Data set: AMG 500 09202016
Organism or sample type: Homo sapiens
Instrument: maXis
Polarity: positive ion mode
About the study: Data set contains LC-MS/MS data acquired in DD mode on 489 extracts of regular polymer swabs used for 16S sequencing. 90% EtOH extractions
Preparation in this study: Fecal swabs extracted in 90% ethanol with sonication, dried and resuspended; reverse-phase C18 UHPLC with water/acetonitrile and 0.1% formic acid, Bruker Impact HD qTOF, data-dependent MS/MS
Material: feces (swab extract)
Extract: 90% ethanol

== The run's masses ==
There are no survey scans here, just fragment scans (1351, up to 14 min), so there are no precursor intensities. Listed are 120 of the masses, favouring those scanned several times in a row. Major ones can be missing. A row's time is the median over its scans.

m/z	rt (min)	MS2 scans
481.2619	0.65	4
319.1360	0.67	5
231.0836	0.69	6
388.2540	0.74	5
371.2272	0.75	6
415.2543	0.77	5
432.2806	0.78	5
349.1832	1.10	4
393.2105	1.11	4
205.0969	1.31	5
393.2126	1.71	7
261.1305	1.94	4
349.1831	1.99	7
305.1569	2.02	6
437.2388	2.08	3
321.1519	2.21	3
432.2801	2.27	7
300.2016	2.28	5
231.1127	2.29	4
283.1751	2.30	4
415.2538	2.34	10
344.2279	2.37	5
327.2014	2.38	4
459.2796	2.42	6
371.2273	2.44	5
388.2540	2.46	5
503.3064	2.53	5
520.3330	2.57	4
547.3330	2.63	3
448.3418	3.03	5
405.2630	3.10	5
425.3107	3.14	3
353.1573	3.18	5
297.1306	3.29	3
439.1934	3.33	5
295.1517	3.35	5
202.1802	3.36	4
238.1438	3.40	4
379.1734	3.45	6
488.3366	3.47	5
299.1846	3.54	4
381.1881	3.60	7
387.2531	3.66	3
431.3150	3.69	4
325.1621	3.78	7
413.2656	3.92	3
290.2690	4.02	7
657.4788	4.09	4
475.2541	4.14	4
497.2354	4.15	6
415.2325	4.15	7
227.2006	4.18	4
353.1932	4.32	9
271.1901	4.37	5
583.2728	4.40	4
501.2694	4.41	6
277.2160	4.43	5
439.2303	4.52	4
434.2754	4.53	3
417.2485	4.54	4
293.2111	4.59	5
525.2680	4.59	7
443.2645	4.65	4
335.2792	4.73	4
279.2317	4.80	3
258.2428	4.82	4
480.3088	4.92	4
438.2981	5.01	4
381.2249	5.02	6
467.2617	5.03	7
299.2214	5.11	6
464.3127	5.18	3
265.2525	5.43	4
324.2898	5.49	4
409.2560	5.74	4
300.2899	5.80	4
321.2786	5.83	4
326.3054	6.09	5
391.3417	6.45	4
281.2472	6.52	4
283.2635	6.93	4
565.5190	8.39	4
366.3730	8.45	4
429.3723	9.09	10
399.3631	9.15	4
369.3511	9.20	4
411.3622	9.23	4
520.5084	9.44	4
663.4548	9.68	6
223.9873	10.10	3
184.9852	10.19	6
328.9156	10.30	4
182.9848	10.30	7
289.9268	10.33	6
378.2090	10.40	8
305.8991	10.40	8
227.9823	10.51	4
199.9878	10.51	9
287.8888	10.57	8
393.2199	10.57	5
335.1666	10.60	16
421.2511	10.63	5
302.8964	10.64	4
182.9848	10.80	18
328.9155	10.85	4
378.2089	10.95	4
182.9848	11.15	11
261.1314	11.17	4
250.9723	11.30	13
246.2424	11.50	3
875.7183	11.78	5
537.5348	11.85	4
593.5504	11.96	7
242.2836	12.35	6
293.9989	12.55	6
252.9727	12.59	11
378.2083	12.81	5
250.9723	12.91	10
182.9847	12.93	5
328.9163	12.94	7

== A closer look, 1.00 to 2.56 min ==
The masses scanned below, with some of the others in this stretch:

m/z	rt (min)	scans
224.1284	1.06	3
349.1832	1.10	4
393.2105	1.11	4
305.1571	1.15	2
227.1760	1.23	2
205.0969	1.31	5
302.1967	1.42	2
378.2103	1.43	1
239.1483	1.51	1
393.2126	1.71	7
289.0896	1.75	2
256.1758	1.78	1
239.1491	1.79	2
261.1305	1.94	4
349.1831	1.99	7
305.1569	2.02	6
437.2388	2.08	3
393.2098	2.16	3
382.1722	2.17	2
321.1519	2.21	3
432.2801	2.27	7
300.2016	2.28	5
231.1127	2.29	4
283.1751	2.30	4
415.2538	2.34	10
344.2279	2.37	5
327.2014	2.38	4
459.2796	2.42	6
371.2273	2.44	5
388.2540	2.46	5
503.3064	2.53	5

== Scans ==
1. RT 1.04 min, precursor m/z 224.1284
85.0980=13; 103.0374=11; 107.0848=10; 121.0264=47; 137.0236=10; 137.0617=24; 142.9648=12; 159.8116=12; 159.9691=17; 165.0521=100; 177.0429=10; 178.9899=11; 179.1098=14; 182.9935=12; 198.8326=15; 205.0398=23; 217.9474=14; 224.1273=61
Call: Best ion formula, uncertain: C12H18NO3+. Much of the strong signal is not assigned to this ion.

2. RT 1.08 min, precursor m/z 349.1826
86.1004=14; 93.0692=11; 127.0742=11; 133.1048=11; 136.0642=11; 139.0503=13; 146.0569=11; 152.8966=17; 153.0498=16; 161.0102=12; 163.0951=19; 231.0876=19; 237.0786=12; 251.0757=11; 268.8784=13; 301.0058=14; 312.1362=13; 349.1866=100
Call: Fragments with one fitting formula: 139.0503 C6H7N2O2+, 93.0692 C7H9+.

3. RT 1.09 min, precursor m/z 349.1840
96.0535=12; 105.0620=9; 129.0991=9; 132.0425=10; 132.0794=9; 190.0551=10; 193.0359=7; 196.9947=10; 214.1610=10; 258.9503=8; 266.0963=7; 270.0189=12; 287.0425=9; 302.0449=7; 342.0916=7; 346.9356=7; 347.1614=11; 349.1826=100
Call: Best ion formula, uncertain: C14H30NaO8+. This ion alone may not settle the call.

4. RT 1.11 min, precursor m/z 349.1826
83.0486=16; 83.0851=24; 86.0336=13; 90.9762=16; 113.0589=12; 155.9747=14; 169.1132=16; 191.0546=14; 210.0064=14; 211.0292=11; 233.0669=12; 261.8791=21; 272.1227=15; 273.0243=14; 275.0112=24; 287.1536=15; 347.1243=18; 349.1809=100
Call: Ion formula C14H30NaO8+; adduct and structure open. This ion alone may not settle the call.

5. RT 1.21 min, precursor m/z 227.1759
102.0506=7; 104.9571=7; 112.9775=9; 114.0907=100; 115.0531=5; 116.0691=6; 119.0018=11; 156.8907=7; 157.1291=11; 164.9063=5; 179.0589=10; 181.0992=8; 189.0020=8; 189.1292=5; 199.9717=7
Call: Best ion formula, uncertain: C12H23N2O2+. A better scan would help confirm this.
Peak assignments: 115.0531 C9H7+ | 114.0907 C6H12NO+

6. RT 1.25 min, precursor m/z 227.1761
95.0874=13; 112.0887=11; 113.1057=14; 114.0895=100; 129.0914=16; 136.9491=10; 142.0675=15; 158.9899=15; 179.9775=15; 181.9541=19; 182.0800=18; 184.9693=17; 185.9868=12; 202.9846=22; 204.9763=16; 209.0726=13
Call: Best ion formula, uncertain: C12H23N2O2+. A better scan would help confirm this. Much of the strong signal is not assigned to this ion.

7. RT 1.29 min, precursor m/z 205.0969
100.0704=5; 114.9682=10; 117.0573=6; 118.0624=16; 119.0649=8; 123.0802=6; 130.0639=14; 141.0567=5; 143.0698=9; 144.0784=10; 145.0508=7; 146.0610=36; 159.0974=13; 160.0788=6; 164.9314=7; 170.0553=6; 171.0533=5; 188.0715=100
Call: Ion formula C11H13N2O2+; adduct and structure open. A better scan would help confirm this.

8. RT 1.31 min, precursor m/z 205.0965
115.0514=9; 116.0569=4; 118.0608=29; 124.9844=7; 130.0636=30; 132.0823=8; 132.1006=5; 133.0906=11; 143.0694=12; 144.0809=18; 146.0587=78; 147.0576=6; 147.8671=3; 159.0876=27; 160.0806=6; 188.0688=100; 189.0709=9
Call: Best ion formula, uncertain: C11H13N2O2+. A better scan would help confirm this.

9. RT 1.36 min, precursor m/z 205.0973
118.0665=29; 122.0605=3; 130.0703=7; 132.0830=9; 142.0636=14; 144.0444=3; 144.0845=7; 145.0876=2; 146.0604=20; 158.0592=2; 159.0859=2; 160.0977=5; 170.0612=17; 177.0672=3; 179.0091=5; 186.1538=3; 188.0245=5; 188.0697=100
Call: [M+H]+ of C11H12N2O2, probably Tryptophan, NC(Cc1c[nH]c2ccccc12)C(=O)O. Likely class: Indoles and derivatives. A better scan would help confirm this.
Candidates for C11H12N2O2 [M+H]+, with the chance of each: Tryptophan, NC(Cc1c[nH]c2ccccc12)C(=O)O, p=0.84 | none of these, p=0.16
Peak assignments: 188.0697 C11H10NO2+ | 146.0604 C9H8NO+

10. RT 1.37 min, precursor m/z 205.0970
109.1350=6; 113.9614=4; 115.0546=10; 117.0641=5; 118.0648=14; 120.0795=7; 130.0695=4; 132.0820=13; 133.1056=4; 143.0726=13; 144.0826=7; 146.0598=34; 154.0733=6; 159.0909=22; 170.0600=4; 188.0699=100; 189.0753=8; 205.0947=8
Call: [M+H]+ of C11H12N2O2, probably Tryptophan, NC(Cc1c[nH]c2ccccc12)C(=O)O. Likely class: Indoles and derivatives.
Candidates for C11H12N2O2 [M+H]+, with the chance of each: Tryptophan, NC(Cc1c[nH]c2ccccc12)C(=O)O, p=0.81 | none of these, p=0.19
Peak assignments: 205.0947 C11H13N2O2+ (precursor) | 188.0699 C11H10NO2+ | 170.0600 C11H8NO+ | 159.0909 C10H11N2+ tryptophan immonium | 146.0598 C9H8NO+ | 143.0726 C10H9N+• | 120.0795 C8H10N+ | 118.0648 C8H8N+ | 115.0546 C9H7+

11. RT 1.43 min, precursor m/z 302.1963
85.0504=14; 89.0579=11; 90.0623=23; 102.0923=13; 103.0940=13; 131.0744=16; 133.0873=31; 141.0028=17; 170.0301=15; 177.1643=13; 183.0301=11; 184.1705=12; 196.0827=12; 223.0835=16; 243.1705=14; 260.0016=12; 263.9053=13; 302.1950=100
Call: Best ion formula, uncertain: C15H28NO5+. A better scan would help confirm this.

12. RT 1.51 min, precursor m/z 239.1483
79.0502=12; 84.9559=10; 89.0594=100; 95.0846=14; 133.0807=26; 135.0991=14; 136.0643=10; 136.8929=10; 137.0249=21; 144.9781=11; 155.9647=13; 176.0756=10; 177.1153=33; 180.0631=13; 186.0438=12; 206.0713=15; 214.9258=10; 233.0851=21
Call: Ion formula C10H23O6+; adduct and structure open. A better scan would help confirm this.

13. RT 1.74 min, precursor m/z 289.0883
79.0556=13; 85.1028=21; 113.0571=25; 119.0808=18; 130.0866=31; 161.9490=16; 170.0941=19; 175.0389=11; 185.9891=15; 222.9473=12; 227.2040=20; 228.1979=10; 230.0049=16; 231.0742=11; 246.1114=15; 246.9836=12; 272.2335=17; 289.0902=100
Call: Losses from the precursor: C6H8O6 to 113.0571. Fragments with one fitting formula: 119.0808 C4H11N2O2+.

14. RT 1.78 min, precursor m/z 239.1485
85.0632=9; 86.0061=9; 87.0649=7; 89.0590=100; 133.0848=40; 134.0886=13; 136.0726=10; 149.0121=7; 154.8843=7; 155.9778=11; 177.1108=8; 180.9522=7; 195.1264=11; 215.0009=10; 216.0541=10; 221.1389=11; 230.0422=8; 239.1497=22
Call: Best ion formula, uncertain: C10H23O6+.
Candidates for C10H22O6 [M+H]+, with the chance of each: pentaethylene glycol, OCCOCCOCCOCCOCCO, p=0.44 | none of these, p=0.56
Peak assignments: 239.1497 C10H23O6+ (precursor) | 177.1108 C8H17O4+ | 133.0848 C6H13O3+ | 89.0590 C4H9O2+

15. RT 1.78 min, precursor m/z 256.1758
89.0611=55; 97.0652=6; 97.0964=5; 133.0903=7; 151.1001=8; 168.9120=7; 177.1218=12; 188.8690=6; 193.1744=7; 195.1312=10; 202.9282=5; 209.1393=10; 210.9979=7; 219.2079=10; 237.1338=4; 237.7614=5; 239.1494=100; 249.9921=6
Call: Best ion formula, uncertain: C10H26NO6+. This ion alone may not settle the call.

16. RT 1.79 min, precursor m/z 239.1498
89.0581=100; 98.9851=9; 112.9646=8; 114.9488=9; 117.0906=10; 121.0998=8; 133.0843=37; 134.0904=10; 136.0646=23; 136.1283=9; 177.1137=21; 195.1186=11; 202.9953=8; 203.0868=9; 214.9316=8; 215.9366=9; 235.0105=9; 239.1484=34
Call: Best ion formula, uncertain: C10H23O6+. A better scan would help confirm this. Much of the strong signal is not assigned to this ion.

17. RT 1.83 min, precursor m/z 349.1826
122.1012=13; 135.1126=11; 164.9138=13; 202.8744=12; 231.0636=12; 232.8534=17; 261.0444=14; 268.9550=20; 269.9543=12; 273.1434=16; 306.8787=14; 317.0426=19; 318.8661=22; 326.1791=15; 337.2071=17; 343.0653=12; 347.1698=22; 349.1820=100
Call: Best ion formula, uncertain: C14H30NaO8+. This ion alone may not settle the call. Much of the strong signal is not assigned to this ion.

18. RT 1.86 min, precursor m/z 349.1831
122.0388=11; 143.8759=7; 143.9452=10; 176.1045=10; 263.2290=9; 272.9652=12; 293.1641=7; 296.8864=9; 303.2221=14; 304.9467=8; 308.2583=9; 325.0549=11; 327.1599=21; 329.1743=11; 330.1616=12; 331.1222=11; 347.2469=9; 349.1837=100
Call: Best ion formula, uncertain: C14H30NaO8+. This ion alone may not settle the call.

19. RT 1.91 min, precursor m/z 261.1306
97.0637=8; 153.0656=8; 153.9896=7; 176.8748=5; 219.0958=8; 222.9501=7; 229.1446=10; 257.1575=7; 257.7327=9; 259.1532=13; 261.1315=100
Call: Ion formula C10H22NaO6+; adduct and structure open. This ion alone may not settle the call.

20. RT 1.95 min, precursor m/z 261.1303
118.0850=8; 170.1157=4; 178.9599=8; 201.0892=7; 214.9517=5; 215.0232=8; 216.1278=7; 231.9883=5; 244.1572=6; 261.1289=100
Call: Best ion formula, uncertain: C10H22NaO6+. This ion alone may not settle the call.

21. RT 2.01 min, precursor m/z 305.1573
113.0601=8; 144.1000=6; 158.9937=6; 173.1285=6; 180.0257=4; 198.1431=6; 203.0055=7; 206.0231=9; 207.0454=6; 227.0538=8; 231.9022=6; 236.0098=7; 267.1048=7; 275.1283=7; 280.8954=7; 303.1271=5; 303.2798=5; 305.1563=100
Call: Best ion formula, uncertain: C12H26NaO7+. This ion alone may not settle the call.

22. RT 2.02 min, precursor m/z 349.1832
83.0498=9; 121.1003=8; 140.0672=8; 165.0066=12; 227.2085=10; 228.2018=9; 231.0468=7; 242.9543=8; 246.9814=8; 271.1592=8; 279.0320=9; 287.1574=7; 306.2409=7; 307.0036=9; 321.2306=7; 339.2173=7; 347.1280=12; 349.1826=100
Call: Best ion formula, uncertain: C14H30NaO8+. This ion alone may not settle the call.

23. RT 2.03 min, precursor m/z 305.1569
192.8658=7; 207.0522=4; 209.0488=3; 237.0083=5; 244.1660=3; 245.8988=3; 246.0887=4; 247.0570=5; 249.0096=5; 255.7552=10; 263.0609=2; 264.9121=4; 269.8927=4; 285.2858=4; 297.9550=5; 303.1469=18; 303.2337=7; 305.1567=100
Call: Ion formula C12H26NaO7+; adduct and structure open. This ion alone may not settle the call.

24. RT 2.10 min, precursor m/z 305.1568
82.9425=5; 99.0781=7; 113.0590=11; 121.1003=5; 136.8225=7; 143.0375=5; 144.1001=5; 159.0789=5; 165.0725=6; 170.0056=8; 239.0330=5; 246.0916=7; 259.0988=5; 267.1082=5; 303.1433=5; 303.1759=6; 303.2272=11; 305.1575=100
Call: Best ion formula, uncertain: C12H26NaO7+. This ion alone may not settle the call.

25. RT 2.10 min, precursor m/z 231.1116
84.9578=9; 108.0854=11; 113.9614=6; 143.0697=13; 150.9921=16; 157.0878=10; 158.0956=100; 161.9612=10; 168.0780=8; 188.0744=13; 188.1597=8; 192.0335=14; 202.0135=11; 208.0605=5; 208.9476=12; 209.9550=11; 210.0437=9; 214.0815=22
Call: Fragments with one fitting formula: 158.0956 C11H12N+.

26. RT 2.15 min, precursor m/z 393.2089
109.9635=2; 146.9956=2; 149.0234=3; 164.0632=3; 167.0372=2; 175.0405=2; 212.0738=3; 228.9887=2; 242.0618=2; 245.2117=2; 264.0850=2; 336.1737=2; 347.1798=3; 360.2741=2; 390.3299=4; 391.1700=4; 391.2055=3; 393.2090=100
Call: Best ion formula, uncertain: C16H34NaO9+. This ion alone may not settle the call.

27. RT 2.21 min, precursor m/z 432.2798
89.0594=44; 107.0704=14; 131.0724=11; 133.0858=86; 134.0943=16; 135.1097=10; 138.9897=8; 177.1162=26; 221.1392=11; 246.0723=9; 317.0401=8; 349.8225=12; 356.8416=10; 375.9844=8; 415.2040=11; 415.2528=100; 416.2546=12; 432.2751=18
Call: Best ion formula, uncertain: C18H42NO10+.
Peak assignments: 432.2751 C18H42NO10+ (precursor) | 415.2528 C18H39O10+ | 133.0858 C6H13O3+ | 131.0724 C9H9N+• | 107.0704 C4H11O3+ | 89.0594 C4H9O2+

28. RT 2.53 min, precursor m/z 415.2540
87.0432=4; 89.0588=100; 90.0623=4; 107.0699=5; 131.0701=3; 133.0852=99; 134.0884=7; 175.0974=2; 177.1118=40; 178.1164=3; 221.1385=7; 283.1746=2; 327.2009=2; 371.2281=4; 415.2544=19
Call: Nonaethylene glycol, C18H38O10, [M+H]+, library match (level 2). SMILES OCCOCCOCCOCCOCCOCCOCCOCCOCCO.
Peak assignments: 415.2544 C18H39O10+ (precursor) | 327.2009 C14H31O8+ | 283.1746 C12H27O7+ | 221.1385 C10H21O5+ | 177.1118 C8H17O4+ | 133.0852 C6H13O3+ | 131.0701 C6H11O3+ | 107.0699 C4H11O3+ | 89.0588 C4H9O2+ | 87.0432 C4H7O2+

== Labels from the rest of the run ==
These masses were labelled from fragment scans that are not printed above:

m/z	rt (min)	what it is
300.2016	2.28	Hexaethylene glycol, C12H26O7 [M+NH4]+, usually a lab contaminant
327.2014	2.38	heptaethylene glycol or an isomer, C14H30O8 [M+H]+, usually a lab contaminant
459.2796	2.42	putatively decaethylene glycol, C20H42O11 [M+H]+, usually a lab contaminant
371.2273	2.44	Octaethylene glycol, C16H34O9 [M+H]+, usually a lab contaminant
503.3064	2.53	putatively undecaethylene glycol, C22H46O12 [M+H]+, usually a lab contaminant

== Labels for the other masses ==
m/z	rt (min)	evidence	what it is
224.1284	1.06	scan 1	tentatively C12H18NO3+ (the spectrum may be mixed)
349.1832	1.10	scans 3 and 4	tentatively C14H30NaO8+
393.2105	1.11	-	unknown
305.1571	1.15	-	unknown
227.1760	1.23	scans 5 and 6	tentatively C12H23N2O2+
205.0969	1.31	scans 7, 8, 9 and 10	likely Tryptophan, C11H12N2O2 [M+H]+
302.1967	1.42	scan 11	tentatively C15H28NO5+
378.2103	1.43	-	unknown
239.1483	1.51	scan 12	probably C10H23O6+
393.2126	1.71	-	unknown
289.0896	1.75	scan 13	unknown
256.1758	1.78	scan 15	tentatively C10H26NO6+
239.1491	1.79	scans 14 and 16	tentatively C10H23O6+
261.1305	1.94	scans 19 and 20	probably C10H22NaO6+
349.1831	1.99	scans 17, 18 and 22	tentatively C14H30NaO8+ (the spectrum may be mixed)
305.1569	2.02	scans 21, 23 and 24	tentatively C12H26NaO7+
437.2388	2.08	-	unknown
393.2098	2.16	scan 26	tentatively C16H34NaO9+
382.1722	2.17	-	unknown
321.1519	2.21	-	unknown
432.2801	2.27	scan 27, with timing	probably [M+NH4]+ of the molecule that gives 415.2538 (putatively Nonaethylene glycol), usually a lab contaminant
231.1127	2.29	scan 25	unknown
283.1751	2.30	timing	probably [M+H]+ of the molecule that gives 300.2016 (Hexaethylene glycol), usually a lab contaminant
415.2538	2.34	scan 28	putatively Nonaethylene glycol, C18H38O10 [M+H]+, usually a lab contaminant
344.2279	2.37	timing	probably [M+NH4]+ of the molecule that gives 327.2014 (heptaethylene glycol or an isomer), usually a lab contaminant
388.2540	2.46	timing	probably [M+NH4]+ of the molecule that gives 371.2273 (Octaethylene glycol), usually a lab contaminant

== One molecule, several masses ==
- At 2.28 min, 2 masses probably come from one molecule, Hexaethylene glycol (C12H26O7), usually a lab contaminant: 300.2016 [M+NH4]+ and 283.1751 [M+H]+.
- At 2.34 min, 2 masses probably come from one molecule, putatively Nonaethylene glycol (C18H38O10), usually a lab contaminant: 415.2538 [M+H]+ and 432.2801 [M+NH4]+.
- At 2.38 min, 2 masses probably come from one molecule, heptaethylene glycol or an isomer (C14H30O8), usually a lab contaminant: 327.2014 [M+H]+ and 344.2279 [M+NH4]+.
- At 2.44 min, 2 masses probably come from one molecule, Octaethylene glycol (C16H34O9), usually a lab contaminant: 371.2273 [M+H]+ and 388.2540 [M+NH4]+.